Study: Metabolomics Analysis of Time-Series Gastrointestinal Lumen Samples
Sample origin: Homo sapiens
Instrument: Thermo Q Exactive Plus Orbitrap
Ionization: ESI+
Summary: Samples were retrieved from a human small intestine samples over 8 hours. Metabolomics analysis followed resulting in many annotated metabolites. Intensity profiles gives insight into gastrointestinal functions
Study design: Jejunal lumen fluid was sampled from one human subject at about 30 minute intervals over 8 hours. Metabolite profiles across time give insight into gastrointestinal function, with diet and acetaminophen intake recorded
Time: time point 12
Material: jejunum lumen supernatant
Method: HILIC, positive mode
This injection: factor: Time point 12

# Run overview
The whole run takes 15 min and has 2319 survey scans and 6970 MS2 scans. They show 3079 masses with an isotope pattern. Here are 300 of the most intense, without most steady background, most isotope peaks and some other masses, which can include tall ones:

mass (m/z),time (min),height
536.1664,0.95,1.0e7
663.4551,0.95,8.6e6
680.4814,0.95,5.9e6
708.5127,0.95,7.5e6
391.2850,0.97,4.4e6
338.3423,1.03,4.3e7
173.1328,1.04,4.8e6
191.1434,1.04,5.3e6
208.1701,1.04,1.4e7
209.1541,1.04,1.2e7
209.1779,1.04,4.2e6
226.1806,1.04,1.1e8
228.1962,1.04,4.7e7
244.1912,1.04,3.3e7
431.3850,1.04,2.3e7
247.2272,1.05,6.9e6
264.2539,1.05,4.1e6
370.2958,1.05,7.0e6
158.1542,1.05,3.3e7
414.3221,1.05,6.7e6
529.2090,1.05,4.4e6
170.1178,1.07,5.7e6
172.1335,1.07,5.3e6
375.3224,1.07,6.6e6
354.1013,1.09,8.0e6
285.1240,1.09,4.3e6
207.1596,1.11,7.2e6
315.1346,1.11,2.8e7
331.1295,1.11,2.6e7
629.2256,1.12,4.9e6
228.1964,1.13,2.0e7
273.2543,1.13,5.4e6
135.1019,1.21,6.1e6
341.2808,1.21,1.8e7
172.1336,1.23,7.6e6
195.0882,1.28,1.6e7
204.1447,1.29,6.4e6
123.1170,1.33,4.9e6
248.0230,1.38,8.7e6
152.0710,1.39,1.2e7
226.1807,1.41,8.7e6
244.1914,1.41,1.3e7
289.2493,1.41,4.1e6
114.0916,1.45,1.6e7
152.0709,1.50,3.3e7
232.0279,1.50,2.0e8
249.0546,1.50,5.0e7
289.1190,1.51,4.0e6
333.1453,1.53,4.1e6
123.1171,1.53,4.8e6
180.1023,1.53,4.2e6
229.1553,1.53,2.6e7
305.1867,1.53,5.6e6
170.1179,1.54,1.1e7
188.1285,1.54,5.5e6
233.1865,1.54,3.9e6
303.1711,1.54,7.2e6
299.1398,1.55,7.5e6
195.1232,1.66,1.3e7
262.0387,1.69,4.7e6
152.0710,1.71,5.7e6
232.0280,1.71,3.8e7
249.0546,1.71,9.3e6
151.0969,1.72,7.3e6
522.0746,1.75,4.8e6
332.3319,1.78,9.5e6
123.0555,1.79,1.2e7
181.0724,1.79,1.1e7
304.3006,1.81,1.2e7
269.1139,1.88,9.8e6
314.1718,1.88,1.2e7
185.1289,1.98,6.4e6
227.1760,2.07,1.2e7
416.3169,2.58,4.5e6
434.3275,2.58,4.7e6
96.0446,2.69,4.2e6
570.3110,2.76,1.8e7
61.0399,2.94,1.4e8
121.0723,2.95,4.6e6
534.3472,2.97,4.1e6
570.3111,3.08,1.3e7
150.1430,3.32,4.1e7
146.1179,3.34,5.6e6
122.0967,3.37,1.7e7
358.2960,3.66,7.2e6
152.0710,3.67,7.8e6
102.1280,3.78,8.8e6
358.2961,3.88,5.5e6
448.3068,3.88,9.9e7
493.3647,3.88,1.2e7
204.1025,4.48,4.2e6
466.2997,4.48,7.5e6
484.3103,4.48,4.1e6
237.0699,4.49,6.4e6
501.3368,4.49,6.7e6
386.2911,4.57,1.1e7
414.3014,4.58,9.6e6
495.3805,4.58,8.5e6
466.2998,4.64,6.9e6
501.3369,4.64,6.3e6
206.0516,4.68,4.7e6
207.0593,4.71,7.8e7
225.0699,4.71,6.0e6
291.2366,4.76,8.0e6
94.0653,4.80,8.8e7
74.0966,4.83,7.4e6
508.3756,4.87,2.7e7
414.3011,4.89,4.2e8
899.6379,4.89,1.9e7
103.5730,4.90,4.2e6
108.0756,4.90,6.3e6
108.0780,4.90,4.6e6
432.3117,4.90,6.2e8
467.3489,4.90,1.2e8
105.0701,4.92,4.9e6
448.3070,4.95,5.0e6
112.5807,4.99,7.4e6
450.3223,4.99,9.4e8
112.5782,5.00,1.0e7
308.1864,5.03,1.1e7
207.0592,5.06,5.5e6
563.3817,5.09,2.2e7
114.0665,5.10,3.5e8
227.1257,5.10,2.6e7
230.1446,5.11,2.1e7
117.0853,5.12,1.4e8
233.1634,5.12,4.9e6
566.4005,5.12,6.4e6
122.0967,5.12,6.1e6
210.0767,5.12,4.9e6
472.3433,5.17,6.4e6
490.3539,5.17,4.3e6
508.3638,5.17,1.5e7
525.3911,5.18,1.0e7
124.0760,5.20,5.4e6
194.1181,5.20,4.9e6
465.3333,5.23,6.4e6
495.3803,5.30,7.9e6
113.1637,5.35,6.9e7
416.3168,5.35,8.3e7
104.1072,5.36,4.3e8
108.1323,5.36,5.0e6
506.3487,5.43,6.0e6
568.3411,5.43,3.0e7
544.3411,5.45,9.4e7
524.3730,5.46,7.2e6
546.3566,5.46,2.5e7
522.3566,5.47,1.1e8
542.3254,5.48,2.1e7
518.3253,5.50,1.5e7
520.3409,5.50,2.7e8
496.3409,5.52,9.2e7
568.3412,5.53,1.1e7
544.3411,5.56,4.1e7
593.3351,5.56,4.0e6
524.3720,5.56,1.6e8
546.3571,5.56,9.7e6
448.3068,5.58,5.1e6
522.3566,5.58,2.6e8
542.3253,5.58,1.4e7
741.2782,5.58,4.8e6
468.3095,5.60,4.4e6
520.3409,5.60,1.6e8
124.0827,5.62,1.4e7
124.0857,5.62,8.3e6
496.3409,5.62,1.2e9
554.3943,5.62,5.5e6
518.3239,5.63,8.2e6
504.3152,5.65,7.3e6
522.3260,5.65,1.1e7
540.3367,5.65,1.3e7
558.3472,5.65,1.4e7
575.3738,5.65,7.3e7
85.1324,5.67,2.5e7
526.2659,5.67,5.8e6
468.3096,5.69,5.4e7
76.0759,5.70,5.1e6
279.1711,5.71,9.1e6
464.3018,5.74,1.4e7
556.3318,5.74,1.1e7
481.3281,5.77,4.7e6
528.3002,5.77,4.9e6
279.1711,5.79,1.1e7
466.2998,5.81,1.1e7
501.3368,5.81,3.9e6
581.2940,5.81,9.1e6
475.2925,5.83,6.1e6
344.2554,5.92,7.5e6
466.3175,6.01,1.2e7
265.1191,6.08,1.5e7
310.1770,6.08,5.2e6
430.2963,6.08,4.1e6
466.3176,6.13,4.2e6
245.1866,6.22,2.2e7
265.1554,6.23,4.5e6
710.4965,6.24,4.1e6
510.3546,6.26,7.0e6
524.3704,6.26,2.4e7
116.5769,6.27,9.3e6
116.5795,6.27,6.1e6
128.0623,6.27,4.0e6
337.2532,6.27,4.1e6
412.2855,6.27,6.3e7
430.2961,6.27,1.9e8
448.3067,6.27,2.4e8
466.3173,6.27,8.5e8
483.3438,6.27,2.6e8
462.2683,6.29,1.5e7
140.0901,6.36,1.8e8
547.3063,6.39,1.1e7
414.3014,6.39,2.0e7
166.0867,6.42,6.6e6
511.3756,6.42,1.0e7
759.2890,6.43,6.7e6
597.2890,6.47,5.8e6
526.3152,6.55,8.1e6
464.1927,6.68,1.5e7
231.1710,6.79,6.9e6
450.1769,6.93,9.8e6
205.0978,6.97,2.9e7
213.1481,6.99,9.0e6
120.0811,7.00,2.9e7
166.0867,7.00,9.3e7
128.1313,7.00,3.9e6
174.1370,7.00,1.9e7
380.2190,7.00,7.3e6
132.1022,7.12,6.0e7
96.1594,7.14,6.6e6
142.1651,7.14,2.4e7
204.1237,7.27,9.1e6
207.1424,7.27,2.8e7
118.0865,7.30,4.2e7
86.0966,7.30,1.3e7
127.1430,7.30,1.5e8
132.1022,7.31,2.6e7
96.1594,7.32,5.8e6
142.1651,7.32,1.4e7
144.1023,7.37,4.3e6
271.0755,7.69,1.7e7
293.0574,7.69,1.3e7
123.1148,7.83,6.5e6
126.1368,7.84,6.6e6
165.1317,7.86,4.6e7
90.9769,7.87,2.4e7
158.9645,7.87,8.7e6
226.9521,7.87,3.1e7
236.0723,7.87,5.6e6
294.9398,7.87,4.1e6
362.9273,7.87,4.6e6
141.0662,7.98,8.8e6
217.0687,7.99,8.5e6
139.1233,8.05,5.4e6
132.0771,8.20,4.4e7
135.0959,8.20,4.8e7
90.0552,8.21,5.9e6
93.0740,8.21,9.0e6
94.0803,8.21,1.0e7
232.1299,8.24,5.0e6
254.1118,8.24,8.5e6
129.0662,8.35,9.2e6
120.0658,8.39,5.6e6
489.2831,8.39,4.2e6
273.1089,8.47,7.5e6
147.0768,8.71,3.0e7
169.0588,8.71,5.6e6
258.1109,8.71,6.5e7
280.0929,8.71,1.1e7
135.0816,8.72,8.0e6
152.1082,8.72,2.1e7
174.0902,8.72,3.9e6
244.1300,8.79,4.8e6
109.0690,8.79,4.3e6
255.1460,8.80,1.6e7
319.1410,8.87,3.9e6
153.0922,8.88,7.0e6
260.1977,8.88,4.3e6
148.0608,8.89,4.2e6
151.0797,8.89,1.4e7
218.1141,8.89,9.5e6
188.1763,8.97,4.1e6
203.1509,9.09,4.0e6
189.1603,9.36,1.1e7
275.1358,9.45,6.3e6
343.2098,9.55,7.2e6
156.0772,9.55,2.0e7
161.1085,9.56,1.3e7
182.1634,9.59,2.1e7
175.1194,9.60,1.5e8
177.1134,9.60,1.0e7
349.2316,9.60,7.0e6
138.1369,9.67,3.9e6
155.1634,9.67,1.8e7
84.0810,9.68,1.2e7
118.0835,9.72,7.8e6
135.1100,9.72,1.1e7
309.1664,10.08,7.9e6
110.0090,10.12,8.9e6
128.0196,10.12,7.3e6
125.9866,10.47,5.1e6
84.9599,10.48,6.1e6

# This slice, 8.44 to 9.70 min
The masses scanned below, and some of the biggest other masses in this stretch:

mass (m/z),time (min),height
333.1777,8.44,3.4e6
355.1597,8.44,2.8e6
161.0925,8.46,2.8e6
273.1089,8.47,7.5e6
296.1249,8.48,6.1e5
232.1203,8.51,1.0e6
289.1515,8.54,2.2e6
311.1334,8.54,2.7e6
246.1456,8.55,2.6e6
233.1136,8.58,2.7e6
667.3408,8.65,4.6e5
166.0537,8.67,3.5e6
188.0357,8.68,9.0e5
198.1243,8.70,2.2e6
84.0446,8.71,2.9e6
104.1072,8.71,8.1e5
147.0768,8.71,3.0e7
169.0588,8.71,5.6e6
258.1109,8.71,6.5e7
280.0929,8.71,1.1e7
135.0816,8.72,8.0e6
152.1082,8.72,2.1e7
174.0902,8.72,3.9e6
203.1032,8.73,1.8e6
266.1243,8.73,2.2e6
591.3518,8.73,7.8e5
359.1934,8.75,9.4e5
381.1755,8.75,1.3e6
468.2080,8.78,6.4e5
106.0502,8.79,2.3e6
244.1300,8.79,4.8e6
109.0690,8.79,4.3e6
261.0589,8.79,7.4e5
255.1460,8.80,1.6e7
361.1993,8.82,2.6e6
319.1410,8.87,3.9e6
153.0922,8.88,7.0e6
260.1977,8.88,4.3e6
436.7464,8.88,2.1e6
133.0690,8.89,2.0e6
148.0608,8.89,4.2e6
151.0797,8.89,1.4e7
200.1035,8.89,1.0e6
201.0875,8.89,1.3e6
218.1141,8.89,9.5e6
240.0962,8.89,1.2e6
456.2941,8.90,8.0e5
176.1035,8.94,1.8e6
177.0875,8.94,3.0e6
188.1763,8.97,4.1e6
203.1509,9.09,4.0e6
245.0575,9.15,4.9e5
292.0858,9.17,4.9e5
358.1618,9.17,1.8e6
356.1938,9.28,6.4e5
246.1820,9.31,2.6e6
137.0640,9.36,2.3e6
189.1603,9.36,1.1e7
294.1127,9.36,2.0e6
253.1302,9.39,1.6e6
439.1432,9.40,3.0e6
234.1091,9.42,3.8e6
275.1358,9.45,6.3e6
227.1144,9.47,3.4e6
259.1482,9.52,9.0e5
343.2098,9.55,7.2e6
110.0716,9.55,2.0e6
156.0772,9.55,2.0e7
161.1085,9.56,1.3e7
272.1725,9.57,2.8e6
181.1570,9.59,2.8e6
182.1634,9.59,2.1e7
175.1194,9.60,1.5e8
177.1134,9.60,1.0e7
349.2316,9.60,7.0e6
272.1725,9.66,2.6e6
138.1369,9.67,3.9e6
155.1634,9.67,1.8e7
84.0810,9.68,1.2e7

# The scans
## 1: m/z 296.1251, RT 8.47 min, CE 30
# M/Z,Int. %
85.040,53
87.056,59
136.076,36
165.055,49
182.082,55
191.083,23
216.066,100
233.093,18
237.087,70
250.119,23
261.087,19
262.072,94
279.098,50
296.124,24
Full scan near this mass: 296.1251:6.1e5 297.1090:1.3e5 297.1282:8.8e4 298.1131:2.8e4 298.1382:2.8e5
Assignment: [M+H]+ of C13H17N3O5; a weak lead is Asparaginyl-Tyrosine, NC(=O)CC(N)C(=O)NC(Cc1ccc(O)cc1)C(=O)O or something close to it. Confidence 0.60. Class: Carboxylic acids and derivatives.
Assigned peaks:
  85.040 C3H5N2O+
  87.056 C3H7N2O+
  136.076 C8H10NO+
  165.055 C9H9O3+
  182.082 C9H12NO3+
  216.066 C12H10NO3+
  233.093 C12H13N2O3+
  237.087 C11H13N2O4+
  250.119 C12H16N3O3+
  261.087 C13H13N2O4+
  279.098 C13H15N2O5+
  296.124 precursor

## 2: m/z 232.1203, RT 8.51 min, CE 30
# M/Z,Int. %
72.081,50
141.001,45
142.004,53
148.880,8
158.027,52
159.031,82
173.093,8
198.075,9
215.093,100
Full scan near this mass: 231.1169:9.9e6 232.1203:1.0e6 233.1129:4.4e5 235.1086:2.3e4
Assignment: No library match. No formula scored well. Precursor loses NH3 to 215.093. By mass alone: 72.081 C4H10N+.

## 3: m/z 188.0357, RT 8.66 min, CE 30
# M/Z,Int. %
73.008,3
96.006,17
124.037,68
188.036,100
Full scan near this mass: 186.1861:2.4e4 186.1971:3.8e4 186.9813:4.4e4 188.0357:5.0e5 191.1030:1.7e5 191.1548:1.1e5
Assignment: [M+Na]+ of C5H11NO3S; best candidate, uncertain: Methionine sulfoxide, C[S+]([O-])CCC(N)C(=O)O. Confidence 0.63.
Chance of each structure for C5H11NO3S [M+Na]+:
  Methionine sulfoxide, C[S+]([O-])CCC(N)C(=O)O: 63%
  none of these: 37%
Assigned peaks:
  96.006 C2H3NNaO2+
  124.037 C4H7NNaO2+
  188.036 precursor

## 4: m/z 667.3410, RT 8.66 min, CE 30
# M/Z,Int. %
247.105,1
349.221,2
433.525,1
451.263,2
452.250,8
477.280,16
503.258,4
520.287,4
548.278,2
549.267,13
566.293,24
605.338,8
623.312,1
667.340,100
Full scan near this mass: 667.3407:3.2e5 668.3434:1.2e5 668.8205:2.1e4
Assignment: Ion C27H48N8NaO10+, likely [M+Na]+ of C27H48N8O10; structure open. Another ion of the same compound would help confirm this. Confidence 0.93.
Assigned peaks:
  623.312 C25H44N8NaO9+
  667.340 precursor

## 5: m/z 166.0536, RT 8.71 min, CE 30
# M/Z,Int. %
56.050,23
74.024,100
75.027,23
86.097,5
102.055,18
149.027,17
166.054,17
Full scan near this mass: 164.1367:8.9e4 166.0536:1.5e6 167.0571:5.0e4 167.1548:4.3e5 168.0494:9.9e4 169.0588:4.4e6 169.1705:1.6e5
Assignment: Appears at about the same time as scan 3, and the two masses fit one molecule, C5H11NO3S, as [M+Na]+ there and [M+H]+ here. [M+H]+, C5H11NO3S, C(N)(CCS(C)=O)C(=O)O, Methionine sulfoxide [level 2].
Assigned peaks:
  56.050 C3H6N+
  74.024 C2H4NO2+
  102.055 C4H8NO2+ (piece *CCC(N)C(=O)O)
  149.027 C5H9O3S+
  166.054 precursor

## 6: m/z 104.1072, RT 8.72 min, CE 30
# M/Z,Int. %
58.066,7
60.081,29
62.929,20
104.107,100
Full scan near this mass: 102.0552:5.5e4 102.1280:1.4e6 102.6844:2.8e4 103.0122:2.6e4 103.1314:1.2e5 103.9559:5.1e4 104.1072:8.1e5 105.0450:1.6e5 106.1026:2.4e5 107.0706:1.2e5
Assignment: The ion is C5H14NO+. May be an in-source fragment. Confidence 1.00.
Assigned peaks:
  58.066 C3H8N+
  60.081 C3H10N+
  104.107 precursor

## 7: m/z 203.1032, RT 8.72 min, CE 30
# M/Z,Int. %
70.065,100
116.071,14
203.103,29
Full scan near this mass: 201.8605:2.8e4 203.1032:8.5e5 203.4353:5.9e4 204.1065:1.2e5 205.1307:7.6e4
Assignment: Ion C8H15N2O4+, likely [M+H]+ of C8H14N2O4; structure open. Confidence 1.00.
Assigned peaks:
  70.065 C4H8N+
  116.071 C5H10NO2+
  203.103 precursor

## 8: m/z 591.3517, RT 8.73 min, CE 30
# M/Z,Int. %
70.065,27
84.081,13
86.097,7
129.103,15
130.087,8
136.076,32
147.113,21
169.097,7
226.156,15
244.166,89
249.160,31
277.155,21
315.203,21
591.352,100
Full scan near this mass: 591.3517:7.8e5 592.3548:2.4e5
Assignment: Ion C29H47N6O7+, likely [M+H]+ of C29H46N6O7; structure open. Confidence 1.00. Class: Polypeptides.
Assigned peaks:
  70.065 C4H8N+
  84.081 C5H10N+
  86.097 C5H12N+
  129.103 C6H13N2O+
  130.087 C6H12NO2+
  136.076 C8H10NO+
  147.113 C6H15N2O2+
  169.097 C8H13N2O2+
  226.156 C11H20N3O2+
  244.166 C11H22N3O3+
  249.160 C14H21N2O2+
  277.155 C15H21N2O3+
  315.203 C14H27N4O4+
  591.352 precursor

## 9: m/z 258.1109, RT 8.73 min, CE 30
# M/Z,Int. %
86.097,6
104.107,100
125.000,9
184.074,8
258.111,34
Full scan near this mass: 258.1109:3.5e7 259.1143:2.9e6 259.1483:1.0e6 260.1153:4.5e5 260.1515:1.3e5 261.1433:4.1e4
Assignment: [M]+, C8H21NO6P, C[N+](C)(C)CCOP(=O)(O)OCC(O)CO, Glycero-3-phosphocholine [level 2].
Assigned peaks:
  86.097 C5H12N+
  104.107 C5H14NO+
  125.000 C2H6O4P+
  184.074 C5H15NO4P+
  258.111 precursor

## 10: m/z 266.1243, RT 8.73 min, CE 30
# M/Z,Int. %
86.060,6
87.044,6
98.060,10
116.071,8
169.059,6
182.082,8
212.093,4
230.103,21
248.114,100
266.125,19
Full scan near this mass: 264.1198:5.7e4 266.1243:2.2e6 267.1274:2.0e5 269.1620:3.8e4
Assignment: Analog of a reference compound (O=CC(NCC(O)CO)C(O)C(O)C(O)CO); mass difference +12.0000, +C. So [M+H]+ of C10H19NO7. Treat the relationship as a lead only.
Assigned peaks:
  86.060 C4H8NO+
  98.060 C5H8NO+
  116.071 C5H10NO2+
  182.082 C9H12NO3+
  212.093 C10H14NO4+
  230.103 C10H16NO5+
  248.114 C10H18NO6+
  266.125 precursor

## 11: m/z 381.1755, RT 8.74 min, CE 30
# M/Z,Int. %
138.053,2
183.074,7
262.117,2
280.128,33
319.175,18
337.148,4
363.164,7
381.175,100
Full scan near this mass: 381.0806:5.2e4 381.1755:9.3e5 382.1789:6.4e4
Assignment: Ion C15H26N4NaO6+, likely [M+Na]+ of C15H26N4O6; structure open. Confidence 0.99.
Chance of each structure for C15H26N4O6 [M+Na]+:
  CC(N)C(=O)NC(C)C(=O)N1CCCC1C(=O)NC(C(=O)O)C(C)O (in silico): 16%
  none of these: 84%
Assigned peaks:
  138.053 C5H9NNaO2+
  183.074 C6H12N2NaO3+
  262.117 C11H17N3NaO3+
  280.128 C11H19N3NaO4+
  319.175 C14H24N4NaO3+
  363.164 C15H24N4NaO5+
  381.175 precursor

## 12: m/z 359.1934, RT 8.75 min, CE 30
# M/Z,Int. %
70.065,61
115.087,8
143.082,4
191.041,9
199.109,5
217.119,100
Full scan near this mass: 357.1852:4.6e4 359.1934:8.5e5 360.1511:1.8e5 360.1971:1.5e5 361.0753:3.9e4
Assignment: Appears at about the same time as scan 11, and together they fit one molecule, C15H26N4O6, as [M+Na]+ there and [M+H]+ here. The ion is then C15H27N4O6+.
Chance of each structure for C15H26N4O6 [M+H]+:
  CC(N)C(=O)NC(C)C(=O)N1CCCC1C(=O)NC(C(=O)O)C(C)O (in silico): 20%
  none of these: 80%
Assigned peaks:
  70.065 C4H8N+
  115.087 C5H11N2O+
  143.082 C6H11N2O2+
  191.041 C4H7N4O5+
  199.109 C9H15N2O3+
  217.119 C9H17N2O4+

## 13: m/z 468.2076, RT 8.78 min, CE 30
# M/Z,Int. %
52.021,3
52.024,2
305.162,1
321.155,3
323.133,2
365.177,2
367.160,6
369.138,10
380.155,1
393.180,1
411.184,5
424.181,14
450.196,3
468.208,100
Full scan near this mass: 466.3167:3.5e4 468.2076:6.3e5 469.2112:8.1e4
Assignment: Tentative composition C18H31N5NaO8+. Confidence 0.55.
Assigned peaks:
  305.162 C15H21N4O3+
  323.133 C12H20N4NaO5+
  367.160 C14H24N4NaO6+
  369.138 C13H22N4NaO7+
  380.155 C14H23N5NaO6+
  424.181 C16H27N5NaO7+
  450.196 C18H29N5NaO7+
  468.208 precursor

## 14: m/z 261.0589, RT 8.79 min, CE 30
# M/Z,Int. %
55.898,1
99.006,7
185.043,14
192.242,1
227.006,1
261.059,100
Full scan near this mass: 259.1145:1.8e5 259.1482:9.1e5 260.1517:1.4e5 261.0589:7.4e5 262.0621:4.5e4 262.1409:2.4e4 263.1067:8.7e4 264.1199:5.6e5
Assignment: The ion is C8H14NaO8+. Confidence 0.90.
Assigned peaks:
  99.006 C2H4NaO3+
  185.043 C6H10NaO5+
  261.059 precursor

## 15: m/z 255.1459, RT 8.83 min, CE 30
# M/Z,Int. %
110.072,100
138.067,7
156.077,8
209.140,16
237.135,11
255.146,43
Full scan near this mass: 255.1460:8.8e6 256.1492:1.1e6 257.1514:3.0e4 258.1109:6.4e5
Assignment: Tentative: histidyl-dl-valine (C11H18N4O3, [M+H]+), CC(C)C(NC(=O)C(N)Cc1c[nH]cn1)C(=O)O, or a close isomer.
Assigned peaks:
  110.072 C5H8N3+
  138.067 C6H8N3O+
  156.077 C6H10N3O2+
  209.140 C10H17N4O+
  237.135 C11H17N4O2+
  255.146 precursor

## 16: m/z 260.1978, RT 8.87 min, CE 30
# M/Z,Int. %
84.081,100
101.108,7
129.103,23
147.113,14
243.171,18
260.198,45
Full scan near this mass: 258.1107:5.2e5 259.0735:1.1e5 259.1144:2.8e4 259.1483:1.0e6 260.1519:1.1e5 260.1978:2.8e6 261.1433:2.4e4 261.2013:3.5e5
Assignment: [M+H]+ of H-Lys-Leu-OH (C12H25N3O3); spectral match. CC(C)CC(NC(=O)C(N)CCCCN)C(=O)O A positional isomer or stereoisomer could give the same spectrum.
Assigned peaks:
  84.081 C5H10N+
  101.108 C5H13N2+
  129.103 C6H13N2O+
  147.113 C6H15N2O2+
  243.171 C12H23N2O3+
  260.198 precursor

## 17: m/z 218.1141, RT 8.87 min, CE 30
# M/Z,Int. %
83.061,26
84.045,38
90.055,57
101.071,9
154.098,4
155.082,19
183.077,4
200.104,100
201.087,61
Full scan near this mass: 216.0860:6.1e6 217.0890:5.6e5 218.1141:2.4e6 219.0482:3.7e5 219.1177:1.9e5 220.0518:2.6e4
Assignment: [M+H]+ of C8H15N3O4; a weak lead is H-Gln-Ala-OH, CC(NC(=O)C(N)CCC(N)=O)C(=O)O or something close to it. Confidence 0.53.
Assigned peaks:
  83.061 C4H7N2+
  84.045 C4H6NO+
  90.055 C3H8NO2+
  101.071 C4H9N2O+
  154.098 C7H12N3O+
  155.082 C7H11N2O2+
  183.077 C8H11N2O3+
  200.104 C8H14N3O3+
  201.087 C8H13N2O4+

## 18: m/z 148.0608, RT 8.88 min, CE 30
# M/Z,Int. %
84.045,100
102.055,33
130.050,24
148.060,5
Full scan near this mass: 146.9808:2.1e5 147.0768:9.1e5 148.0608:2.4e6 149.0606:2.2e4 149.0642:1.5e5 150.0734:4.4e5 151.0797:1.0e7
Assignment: The ion is C5H10NO4+. May be an in-source fragment. Confidence 1.00.
Assigned peaks:
  84.045 C4H6NO+
  102.055 C4H8NO2+
  130.050 C5H8NO3+
  148.060 precursor

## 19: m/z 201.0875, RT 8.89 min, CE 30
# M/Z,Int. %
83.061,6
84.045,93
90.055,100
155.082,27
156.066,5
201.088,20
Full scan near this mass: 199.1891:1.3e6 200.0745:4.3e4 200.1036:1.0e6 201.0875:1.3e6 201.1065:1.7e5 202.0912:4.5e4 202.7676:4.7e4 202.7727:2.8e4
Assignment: Appears at about the same time as scan 17, and the two masses fit one molecule, C8H15N3O4, as [M+H]+ there and [M+H-NH3]+ here. That would make the ion C8H13N2O4+.
Assigned peaks:
  83.061 C4H7N2+
  84.045 C4H6NO+
  90.055 C3H8NO2+
  155.082 C7H11N2O2+
  156.066 C7H10NO3+
  201.088 precursor

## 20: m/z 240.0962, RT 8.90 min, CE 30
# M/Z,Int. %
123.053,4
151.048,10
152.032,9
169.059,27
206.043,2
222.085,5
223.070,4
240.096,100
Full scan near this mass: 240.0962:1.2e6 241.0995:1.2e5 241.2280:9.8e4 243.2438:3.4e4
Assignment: Elutes with scan 17, and together they fit one molecule, C8H15N3O4, as [M+H]+ there and [M+Na]+ here. From this scan alone: [M+Na]+ of C8H15N3O4: Alanyl-l-glutamine, CC(N)C(=O)NC(CCC(N)=O)C(=O)O, or an isomer much like it. Confidence 0.97. Class: Carboxylic acids and derivatives.
Assigned peaks:
  123.053 C4H8N2NaO+
  151.048 C5H8N2NaO2+
  152.032 C5H7NNaO3+
  169.059 C5H10N2NaO3+
  222.085 C8H13N3NaO3+
  223.070 C8H12N2NaO4+
  240.096 precursor

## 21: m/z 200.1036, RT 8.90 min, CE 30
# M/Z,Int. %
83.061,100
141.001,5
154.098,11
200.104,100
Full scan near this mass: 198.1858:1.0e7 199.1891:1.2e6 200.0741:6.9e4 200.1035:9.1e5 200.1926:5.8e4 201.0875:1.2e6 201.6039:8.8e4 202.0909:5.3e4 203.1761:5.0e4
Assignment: Elutes with scan 17, and the two masses fit one molecule, C8H15N3O4, as [M+H]+ there and [M+H-H2O]+ here. The ion is then C8H14N3O3+.
Assigned peaks:
  83.061 C4H7N2+
  154.098 C7H12N3O+
  200.104 precursor

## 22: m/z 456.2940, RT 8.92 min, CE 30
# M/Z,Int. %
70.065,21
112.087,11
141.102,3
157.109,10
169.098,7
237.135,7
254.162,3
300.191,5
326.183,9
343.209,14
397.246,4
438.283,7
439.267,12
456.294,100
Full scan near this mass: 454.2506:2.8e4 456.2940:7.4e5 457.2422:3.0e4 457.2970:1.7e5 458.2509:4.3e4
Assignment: Ion C20H38N7O5+, likely [M+H]+ of C20H37N7O5; structure open. Confidence 1.00.
Assigned peaks:
  70.065 C4H8N+
  112.087 C5H10N3+
  141.102 C7H13N2O+
  157.109 C6H13N4O+
  169.098 C8H13N2O2+
  237.135 C11H17N4O2+
  254.162 C11H20N5O2+
  300.191 C12H24N6O3+•
  326.183 C14H24N5O4+
  343.209 C14H27N6O4+
  397.246 C19H33N4O5+
  438.283 C20H36N7O4+
  439.267 C20H35N6O5+
  456.294 precursor

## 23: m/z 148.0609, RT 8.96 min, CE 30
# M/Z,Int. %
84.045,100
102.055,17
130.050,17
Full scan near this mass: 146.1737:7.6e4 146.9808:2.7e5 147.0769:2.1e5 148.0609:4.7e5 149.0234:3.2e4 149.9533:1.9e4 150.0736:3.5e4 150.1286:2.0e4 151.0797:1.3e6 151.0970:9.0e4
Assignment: Likely glutamic acid, NC(CCC(=O)O)C(=O)O or a close isomer (C5H9NO4, [M+H]+). Confidence 0.75.
Chance of each structure for C5H9NO4 [M+H]+:
  glutamic acid, NC(CCC(=O)O)C(=O)O: 47%
  none of these: 53%
Assigned peaks:
  84.045 C4H6NO+
  102.055 C4H8NO2+
  130.050 C5H8NO3+

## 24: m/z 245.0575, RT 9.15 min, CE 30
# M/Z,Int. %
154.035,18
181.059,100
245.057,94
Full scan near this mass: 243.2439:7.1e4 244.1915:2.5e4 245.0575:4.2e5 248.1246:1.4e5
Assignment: Tentative composition C7H14N2NaO4S+. Confidence 0.67.
Assigned peaks:
  181.059 C6H10N2NaO3+
  245.057 precursor

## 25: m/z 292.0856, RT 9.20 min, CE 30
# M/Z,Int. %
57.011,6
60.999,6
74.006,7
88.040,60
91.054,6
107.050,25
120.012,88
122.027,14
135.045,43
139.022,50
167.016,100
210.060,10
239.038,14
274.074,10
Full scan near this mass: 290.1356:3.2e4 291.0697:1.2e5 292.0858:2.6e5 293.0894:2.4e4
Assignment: [M+H]+ of C11H17NO6S; best candidate, uncertain: Hawkinsin, NC(CSC1CC(O)C=CC1(O)CC(=O)O)C(=O)O. Confidence 0.60.
Chance of each structure for C11H17NO6S [M+H]+:
  Hawkinsin, NC(CSC1CC(O)C=CC1(O)CC(=O)O)C(=O)O: 60%
  none of these: 40%
Assigned peaks:
  74.006 C2H4NS+
  88.040 C3H6NO2+
  91.054 C7H7+
  107.050 C7H7O+
  120.012 C3H6NO2S+
  122.027 C3H8NO2S+
  135.045 C8H7O2+
  139.022 C7H7OS+
  167.016 C8H7O2S+
  239.038 C11H11O4S+

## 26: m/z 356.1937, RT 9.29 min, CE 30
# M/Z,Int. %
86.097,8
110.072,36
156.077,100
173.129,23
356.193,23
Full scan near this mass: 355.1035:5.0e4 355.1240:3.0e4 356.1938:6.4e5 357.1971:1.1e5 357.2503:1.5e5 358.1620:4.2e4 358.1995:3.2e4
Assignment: [M+H]+ of C15H25N5O5; a weak lead is CC(C)CC(N)C(=O)NC(CO)C(=O)NC(Cc1cnc[nH]1)C(=O)O or something close to it. Confidence 0.52.
Chance of each structure for C15H25N5O5 [M+H]+:
  CC(C)CC(N)C(=O)NC(CO)C(=O)NC(Cc1cnc[nH]1)C(=O)O: 9%
  CCC(C)C(N)C(=O)NC(CO)C(=O)NC(Cc1cnc[nH]1)C(=O)O: 3%
  none of these: 88%
Assigned peaks:
  86.097 C5H12N+
  110.072 C5H8N3+
  156.077 C6H10N3O2+
  173.129 C8H17N2O2+
  356.193 precursor

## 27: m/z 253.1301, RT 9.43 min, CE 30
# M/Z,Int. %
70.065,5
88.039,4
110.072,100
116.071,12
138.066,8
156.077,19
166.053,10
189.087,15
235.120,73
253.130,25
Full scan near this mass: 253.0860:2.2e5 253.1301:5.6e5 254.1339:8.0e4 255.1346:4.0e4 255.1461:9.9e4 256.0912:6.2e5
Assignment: [M+H]+ of C11H16N4O3; a weak lead is Histidylproline, NC(Cc1c[nH]cn1)C(=O)N1CCCC1C(=O)O or something close to it. Confidence 0.53.
Assigned peaks:
  70.065 C4H8N+
  88.039 C3H6NO2+
  110.072 C5H8N3+
  116.071 C5H10NO2+
  138.066 C6H8N3O+
  156.077 C6H10N3O2+
  166.053 C11H6N2+•
  235.120 C11H15N4O2+
  253.130 precursor

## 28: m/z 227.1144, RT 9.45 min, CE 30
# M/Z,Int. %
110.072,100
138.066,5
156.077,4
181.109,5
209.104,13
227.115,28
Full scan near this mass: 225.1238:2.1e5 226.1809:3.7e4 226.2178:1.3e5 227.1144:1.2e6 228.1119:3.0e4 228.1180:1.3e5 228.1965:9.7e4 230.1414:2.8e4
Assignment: [M+H]+ of C9H14N4O3; a weak lead is CC(NC(=O)C(N)Cc1cnc[nH]1)C(=O)O or something close to it. Confidence 0.50.
Assigned peaks:
  110.072 C5H8N3+
  138.066 C6H8N3O+
  156.077 C6H10N3O2+
  181.109 C8H13N4O+
  209.104 C9H13N4O2+
  227.115 precursor

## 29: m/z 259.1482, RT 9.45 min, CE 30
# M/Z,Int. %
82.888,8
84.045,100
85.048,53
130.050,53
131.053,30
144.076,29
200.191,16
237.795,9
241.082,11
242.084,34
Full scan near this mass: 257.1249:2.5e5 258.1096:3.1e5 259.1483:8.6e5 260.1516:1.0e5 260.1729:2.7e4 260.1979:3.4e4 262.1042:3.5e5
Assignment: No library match. No formula scored well. By mass alone: 84.045 C4H6NO+.

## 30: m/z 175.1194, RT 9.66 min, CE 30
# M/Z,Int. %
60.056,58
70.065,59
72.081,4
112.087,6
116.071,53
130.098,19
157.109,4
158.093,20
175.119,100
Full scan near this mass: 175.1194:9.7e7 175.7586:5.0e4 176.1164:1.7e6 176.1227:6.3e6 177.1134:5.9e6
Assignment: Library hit: Arginine; C6H14N4O2; [M+H]+; N=C(N)NCCCC(N)C(=O)O.
Assigned peaks:
  70.065 C4H8N+
  72.081 C4H10N+
  112.087 C5H10N3+
  116.071 C5H10NO2+ (piece *CCCC(N)C(=O)O)
  130.098 C5H12N3O+
  157.109 C6H13N4O+
  158.093 C6H12N3O2+
  175.119 precursor

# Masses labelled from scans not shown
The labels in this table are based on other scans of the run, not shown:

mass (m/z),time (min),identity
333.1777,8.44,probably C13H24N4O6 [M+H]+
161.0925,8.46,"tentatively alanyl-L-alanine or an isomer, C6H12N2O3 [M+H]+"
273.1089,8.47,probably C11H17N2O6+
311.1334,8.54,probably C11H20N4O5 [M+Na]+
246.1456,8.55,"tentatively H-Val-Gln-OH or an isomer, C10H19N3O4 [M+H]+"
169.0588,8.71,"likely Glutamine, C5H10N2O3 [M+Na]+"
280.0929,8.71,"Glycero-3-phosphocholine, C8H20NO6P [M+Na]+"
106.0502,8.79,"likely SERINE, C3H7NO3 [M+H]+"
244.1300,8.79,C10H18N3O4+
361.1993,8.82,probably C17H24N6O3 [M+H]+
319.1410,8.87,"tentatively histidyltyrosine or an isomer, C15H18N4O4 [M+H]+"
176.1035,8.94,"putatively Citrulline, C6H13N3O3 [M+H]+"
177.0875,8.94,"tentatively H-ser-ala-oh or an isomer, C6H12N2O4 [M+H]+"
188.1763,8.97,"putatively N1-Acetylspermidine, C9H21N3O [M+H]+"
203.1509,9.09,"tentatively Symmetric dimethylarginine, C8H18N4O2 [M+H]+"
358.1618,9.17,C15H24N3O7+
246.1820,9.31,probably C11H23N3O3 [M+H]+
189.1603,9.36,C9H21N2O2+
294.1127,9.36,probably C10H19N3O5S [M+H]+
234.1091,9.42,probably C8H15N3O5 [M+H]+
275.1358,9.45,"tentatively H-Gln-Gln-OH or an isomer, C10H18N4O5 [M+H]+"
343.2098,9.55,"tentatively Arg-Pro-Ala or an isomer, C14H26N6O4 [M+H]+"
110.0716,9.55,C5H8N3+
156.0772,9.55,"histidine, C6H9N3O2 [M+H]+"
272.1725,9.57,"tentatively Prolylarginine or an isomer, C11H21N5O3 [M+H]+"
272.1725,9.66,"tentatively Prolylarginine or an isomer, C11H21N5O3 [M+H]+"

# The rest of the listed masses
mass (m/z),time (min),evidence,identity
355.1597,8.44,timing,probably [M+Na]+ of the molecule that gives 333.1777 (C13H24N4O6)
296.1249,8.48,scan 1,"tentatively Asparaginyl-Tyrosine or an isomer, C13H17N3O5 [M+H]+"
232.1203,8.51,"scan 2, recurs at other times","unknown (perhaps background, or a peak's tail)"
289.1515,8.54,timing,probably [M+H]+ of the molecule that gives 311.1334 (C11H20N4O5)
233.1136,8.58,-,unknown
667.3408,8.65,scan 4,probably C27H48N8O10 [M+Na]+
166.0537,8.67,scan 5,"putatively Methionine sulfoxide, C5H11NO3S [M+H]+"
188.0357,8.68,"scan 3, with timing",probably [M+Na]+ of the molecule that gives 166.0537 (putatively Methionine sulfoxide)
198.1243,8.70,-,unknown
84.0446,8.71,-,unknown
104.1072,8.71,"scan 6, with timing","C5H14NO+, probably an in-source fragment of the molecule that gives 258.1109 (putatively Glycero-3-phosphocholine)"
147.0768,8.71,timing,probably [M+H]+ of the molecule that gives 169.0588 (likely Glutamine)
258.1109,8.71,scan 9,"putatively Glycero-3-phosphocholine, C8H21NO6P [M]+"
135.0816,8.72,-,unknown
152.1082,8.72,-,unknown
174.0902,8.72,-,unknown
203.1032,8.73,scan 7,probably C8H14N2O4 [M+H]+
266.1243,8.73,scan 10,probably C10H19NO7 [M+H]+
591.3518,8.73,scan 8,probably C29H46N6O7 [M+H]+
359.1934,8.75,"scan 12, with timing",probably [M+H]+ of the molecule that gives 381.1755 (C15H26N4O6)
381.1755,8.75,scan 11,probably C15H26N4O6 [M+Na]+
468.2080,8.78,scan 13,tentatively C18H31N5NaO8+
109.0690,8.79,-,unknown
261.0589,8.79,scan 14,C8H14NaO8+
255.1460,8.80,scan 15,"tentatively histidyl-dl-valine or an isomer, C11H18N4O3 [M+H]+"
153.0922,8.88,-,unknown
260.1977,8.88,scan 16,"putatively H-Lys-Leu-OH or an isomer, C12H25N3O3 [M+H]+"
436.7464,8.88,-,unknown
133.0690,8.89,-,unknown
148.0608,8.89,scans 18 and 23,"likely glutamic acid or an isomer, C5H9NO4 [M+H]+"
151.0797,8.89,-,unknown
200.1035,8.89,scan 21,C8H14N3O3+
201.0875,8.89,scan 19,C8H13N2O4+
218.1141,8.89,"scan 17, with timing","tentatively H-Gln-Ala-OH or an isomer, C8H15N3O4 [M+H]+, though it may just be [M+H]+ of the molecule that gives 240.0962 (Alanyl-l-glutamine or an isomer)"
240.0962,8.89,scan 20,"Alanyl-l-glutamine or an isomer, C8H15N3O4 [M+Na]+"
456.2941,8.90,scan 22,probably C20H37N7O5 [M+H]+
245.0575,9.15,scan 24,tentatively C7H14N2NaO4S+
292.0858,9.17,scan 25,"tentatively Hawkinsin, C11H17NO6S [M+H]+"
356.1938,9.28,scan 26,"tentatively CC(C)CC(N)C(=O)NC(CO)C(=O)NC(Cc1cnc[nH]1)C(=O)O or an isomer, C15H25N5O5 [M+H]+"
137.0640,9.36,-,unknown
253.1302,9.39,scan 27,"tentatively Histidylproline or an isomer, C11H16N4O3 [M+H]+"
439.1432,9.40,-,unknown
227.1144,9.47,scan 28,"tentatively CC(NC(=O)C(N)Cc1cnc[nH]1)C(=O)O or an isomer, C9H14N4O3 [M+H]+"
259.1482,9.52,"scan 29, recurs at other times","unknown (perhaps background, or a peak's tail)"
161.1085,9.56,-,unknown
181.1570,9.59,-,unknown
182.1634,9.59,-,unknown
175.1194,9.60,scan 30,"putatively Arginine, C6H14N4O2 [M+H]+"
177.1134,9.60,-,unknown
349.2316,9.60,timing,probably [2M+H]+ of the molecule that gives 175.1194 (putatively Arginine)
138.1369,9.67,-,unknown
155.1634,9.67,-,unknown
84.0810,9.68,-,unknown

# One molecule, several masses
- At 8.44 min, 2 masses probably come from one molecule, C13H24N4O6: 333.1777 [M+H]+ and 355.1597 [M+Na]+.
- At 8.54 min, 2 masses probably come from one molecule, C11H20N4O5: 311.1334 [M+Na]+ and 289.1515 [M+H]+.
- At 8.67 min, 2 masses probably come from one molecule, putatively Methionine sulfoxide (C5H11NO3S): 166.0537 [M+H]+ and 188.0357 [M+Na]+.
- At 8.71 min, 2 masses probably come from one molecule, putatively Glycero-3-phosphocholine (C8H21NO6P): 258.1109 [M]+ and 104.1072 fragment.
- At 8.71 min, 2 masses probably come from one molecule, likely Glutamine (C5H10N2O3): 169.0588 [M+Na]+ and 147.0768 [M+H]+.
- At 8.75 min, 2 masses probably come from one molecule, C15H26N4O6: 381.1755 [M+Na]+ and 359.1934 [M+H]+.
- At 9.60 min, 2 masses probably come from one molecule, putatively Arginine (C6H14N4O2): 175.1194 [M+H]+ and 349.2316 [2M+H]+.